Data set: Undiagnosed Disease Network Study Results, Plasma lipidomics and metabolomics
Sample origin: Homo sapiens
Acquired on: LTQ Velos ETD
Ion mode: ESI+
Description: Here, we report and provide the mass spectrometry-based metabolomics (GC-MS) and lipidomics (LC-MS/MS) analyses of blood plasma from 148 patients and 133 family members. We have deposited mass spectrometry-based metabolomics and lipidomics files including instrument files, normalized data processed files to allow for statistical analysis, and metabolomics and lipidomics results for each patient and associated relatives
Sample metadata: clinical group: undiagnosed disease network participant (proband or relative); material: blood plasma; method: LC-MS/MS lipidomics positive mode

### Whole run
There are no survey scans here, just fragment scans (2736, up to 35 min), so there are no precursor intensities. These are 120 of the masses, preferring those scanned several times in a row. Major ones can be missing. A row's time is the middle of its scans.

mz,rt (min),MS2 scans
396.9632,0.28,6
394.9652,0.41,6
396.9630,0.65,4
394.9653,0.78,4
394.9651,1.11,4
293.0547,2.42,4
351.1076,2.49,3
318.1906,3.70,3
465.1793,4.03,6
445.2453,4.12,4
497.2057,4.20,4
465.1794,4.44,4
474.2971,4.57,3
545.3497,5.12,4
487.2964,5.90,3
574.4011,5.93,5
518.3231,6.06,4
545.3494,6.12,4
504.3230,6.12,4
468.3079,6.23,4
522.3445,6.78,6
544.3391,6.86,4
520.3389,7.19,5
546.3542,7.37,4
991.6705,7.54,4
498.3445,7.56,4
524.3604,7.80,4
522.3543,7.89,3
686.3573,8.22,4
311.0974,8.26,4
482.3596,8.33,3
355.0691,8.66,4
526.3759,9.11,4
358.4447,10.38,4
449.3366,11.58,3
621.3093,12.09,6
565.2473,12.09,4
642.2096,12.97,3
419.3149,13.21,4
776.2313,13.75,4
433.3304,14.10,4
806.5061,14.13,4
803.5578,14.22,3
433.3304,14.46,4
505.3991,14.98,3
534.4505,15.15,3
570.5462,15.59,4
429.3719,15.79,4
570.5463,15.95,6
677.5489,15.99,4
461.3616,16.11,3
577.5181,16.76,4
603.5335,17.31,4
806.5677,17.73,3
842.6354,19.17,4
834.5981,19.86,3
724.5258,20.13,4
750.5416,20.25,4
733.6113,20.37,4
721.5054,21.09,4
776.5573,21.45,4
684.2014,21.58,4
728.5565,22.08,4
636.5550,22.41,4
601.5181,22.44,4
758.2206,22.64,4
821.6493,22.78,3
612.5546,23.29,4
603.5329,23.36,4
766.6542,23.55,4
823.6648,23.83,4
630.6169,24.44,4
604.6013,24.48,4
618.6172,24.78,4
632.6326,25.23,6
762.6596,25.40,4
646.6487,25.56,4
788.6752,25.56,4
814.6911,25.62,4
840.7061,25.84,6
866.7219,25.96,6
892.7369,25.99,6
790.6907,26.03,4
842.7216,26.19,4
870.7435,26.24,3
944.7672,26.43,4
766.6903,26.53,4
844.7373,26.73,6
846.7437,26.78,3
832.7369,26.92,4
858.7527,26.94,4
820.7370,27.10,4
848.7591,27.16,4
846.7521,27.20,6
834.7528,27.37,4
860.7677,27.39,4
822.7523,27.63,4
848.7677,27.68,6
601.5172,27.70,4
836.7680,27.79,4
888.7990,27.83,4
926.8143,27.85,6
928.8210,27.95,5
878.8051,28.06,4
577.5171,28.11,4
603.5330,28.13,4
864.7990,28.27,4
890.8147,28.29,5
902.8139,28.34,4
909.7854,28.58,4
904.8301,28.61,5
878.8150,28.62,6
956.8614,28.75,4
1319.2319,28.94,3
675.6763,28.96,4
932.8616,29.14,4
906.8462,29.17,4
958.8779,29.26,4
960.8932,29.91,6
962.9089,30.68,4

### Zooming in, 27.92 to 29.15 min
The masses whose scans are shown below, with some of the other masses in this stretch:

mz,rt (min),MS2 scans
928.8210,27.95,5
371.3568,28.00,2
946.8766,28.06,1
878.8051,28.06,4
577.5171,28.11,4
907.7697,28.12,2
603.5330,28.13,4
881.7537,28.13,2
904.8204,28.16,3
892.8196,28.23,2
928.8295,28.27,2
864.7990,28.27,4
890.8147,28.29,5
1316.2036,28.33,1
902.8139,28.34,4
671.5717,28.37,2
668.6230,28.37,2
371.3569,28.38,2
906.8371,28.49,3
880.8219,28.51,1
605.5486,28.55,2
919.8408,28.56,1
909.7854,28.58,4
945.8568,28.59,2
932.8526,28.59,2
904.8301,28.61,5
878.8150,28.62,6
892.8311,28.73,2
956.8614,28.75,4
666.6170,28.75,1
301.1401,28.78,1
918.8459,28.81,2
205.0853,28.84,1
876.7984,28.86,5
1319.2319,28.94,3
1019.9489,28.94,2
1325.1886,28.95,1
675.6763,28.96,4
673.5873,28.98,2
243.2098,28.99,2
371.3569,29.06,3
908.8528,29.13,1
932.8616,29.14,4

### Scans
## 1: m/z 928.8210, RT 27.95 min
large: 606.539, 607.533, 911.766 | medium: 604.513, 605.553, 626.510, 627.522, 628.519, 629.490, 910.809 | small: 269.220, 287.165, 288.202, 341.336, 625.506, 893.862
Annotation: Composition C59H108NO6+; not identified further. What was isolated is the M+2 isotope of that ion.

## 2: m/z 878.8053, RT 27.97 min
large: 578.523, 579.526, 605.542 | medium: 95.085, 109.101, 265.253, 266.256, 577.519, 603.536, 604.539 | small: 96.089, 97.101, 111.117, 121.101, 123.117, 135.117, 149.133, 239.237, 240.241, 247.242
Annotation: Ion formula probably C55H106NO6+. What was isolated is the M+2 isotope of that ion.

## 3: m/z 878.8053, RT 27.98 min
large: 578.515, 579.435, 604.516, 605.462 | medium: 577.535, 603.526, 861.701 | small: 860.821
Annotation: Ion formula probably C55H106NO6+. What was isolated is the M+2 isotope of that ion.

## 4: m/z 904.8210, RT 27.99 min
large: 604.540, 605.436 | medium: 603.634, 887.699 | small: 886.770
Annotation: Ion formula probably C57H108NO6+. What was isolated is the M+2 isotope of that ion.

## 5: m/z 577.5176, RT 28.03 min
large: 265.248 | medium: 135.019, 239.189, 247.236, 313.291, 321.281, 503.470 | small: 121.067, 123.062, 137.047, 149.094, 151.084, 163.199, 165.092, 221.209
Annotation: Ion formula probably C37H69O4+. A better scan would help confirm this. Much of the strong signal is not assigned to this ion.

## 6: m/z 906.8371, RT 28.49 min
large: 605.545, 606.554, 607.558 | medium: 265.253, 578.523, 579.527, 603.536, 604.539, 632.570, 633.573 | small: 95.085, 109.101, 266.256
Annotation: Ion formula probably C57H110NO6+. What was isolated is the M+2 isotope of that ion.

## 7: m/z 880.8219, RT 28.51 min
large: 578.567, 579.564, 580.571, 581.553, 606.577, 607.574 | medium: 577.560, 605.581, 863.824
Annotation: Composition C55H108NO6+; not identified further. What was isolated is the M+2 isotope of that ion.

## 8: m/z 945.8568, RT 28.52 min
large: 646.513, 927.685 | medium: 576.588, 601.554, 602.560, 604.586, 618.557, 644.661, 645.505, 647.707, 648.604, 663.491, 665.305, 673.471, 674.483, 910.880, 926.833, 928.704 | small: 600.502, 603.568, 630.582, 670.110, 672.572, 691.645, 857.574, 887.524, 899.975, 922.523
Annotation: Ion formula probably C59H113N2O6+. This ion alone may not settle the call.

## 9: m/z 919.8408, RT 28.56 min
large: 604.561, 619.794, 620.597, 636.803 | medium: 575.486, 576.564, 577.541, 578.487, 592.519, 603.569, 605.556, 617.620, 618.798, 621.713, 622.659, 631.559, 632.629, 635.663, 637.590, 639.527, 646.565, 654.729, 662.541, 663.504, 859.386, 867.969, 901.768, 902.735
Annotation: Ion formula probably C57H111N2O6+. This ion alone may not settle the call.

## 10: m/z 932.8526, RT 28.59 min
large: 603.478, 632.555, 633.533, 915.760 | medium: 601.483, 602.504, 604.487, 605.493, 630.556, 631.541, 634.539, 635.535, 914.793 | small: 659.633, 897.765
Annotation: Ion formula probably C59H112NO6+. What was isolated is the M+2 isotope of that ion.

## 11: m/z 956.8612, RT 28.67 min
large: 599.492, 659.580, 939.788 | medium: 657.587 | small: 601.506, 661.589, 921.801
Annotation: Composition C61H114NO6+; not identified further.

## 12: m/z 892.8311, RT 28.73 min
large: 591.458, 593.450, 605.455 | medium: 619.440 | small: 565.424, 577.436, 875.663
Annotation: Ion formula probably C56H110NO6+. Much of the strong signal is not assigned to this ion.

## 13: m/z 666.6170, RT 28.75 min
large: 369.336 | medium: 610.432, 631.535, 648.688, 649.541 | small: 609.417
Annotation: Ion formula probably C45H80NO2+. A better scan would help confirm this.

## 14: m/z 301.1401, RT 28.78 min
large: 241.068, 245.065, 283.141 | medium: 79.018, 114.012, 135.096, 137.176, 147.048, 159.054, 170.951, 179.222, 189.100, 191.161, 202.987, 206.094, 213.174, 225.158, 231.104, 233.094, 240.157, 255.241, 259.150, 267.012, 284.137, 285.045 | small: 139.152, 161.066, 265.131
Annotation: Ion formula probably C16H22NaO4+. A better scan would help confirm this. Much of the strong signal is not assigned to this ion.

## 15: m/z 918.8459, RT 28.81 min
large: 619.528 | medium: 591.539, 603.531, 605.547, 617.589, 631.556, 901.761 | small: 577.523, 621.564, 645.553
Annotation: Likely formula C58H108O6 ([M+NH4]+, ion C58H112NO6+).

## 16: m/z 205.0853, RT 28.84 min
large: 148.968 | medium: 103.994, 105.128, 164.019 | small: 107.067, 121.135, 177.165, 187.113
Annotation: Composition C12H13O3+; not identified further. A better scan would help confirm this. Much of the strong signal is not assigned to this ion.

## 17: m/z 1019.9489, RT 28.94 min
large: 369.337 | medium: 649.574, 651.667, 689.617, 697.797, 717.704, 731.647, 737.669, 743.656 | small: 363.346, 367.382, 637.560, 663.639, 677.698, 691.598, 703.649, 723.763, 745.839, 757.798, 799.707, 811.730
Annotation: Ion formula probably C72H123O2+. A better scan would help confirm this. Much of the strong signal is not assigned to this ion.

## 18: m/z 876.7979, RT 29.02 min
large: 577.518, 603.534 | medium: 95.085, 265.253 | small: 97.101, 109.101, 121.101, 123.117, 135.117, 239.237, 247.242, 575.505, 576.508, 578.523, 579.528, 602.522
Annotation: [M+NH4]+ of TG 52:2, C55H102O6 (rule-based lipid annotation).
Assigned peaks:
  95.085 = C7H11+
  97.101 = C7H13+
  109.101 = C8H13+
  121.101 = C9H13+
  123.117 = C9H15+
  135.117 = C10H15+
  239.237 = C16H31O+
  247.242 = C18H31+
  265.253 = C18H33O+
  575.505 = C37H67O4+
  577.518 = C37H69O4+
  603.534 = C39H71O4+

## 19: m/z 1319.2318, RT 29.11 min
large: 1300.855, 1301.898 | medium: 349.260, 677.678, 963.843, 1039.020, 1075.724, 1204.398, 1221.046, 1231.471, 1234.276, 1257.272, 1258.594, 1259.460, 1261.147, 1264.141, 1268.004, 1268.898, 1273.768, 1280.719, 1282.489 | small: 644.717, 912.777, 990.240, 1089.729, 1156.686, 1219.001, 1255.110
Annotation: Ion formula probably C90H160NO4+. This ion alone may not settle the call. Much of the strong signal is not assigned to this ion.

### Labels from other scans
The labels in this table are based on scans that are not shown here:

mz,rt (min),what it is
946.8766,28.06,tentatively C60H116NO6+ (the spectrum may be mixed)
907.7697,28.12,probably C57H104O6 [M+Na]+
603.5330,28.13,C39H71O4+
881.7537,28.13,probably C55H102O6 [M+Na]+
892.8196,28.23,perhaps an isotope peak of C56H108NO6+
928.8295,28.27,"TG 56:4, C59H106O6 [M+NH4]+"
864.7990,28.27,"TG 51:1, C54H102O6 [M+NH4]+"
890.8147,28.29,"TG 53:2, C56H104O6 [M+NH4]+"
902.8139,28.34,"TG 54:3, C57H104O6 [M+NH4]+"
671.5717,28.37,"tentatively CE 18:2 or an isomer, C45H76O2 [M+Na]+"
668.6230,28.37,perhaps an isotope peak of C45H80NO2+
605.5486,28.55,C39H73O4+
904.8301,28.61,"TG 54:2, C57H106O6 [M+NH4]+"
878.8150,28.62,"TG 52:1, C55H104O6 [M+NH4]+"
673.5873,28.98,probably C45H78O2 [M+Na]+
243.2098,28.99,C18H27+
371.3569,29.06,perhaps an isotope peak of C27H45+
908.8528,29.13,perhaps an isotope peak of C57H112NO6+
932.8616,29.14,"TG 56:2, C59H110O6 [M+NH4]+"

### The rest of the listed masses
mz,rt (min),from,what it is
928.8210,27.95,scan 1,perhaps an isotope peak of C59H108NO6+
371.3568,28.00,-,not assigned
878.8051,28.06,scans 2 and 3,perhaps an isotope peak of C55H106NO6+
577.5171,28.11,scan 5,tentatively C37H69O4+ (the spectrum may be mixed)
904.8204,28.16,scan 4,perhaps an isotope peak of C57H108NO6+
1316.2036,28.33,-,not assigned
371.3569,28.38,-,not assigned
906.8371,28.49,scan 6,perhaps an isotope peak of C57H110NO6+
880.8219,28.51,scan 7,perhaps an isotope peak of C55H108NO6+
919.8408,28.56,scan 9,tentatively C57H111N2O6+
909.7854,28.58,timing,probably [M+Na]+ of the molecule that gives 904.8301 (TG 54:2)
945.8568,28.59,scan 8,tentatively C59H113N2O6+
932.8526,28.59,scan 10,perhaps an isotope peak of C59H112NO6+
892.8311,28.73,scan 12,tentatively C56H110NO6+ (the spectrum may be mixed)
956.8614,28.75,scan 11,probably C61H114NO6+
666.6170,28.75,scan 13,tentatively C45H80NO2+
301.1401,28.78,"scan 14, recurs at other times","tentatively C16H22NaO4+ (the spectrum may be mixed) (perhaps background, or a peak's tail)"
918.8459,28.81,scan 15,probably C58H108O6 [M+NH4]+
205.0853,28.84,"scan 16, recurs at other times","probably C12H13O3+ (the spectrum may be mixed) (perhaps background, or a peak's tail)"
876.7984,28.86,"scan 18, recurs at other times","TG 52:2, C55H102O6 [M+NH4]+ (perhaps background, or a peak's tail)"
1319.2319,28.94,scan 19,tentatively C90H160NO4+ (the spectrum may be mixed)
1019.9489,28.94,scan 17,tentatively C72H123O2+ (the spectrum may be mixed)
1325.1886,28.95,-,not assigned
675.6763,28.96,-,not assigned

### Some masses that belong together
- At 28.61 min, 2 masses probably come from one molecule, TG 54:2 (C57H106O6): 904.8301 [M+NH4]+ and 909.7854 [M+Na]+.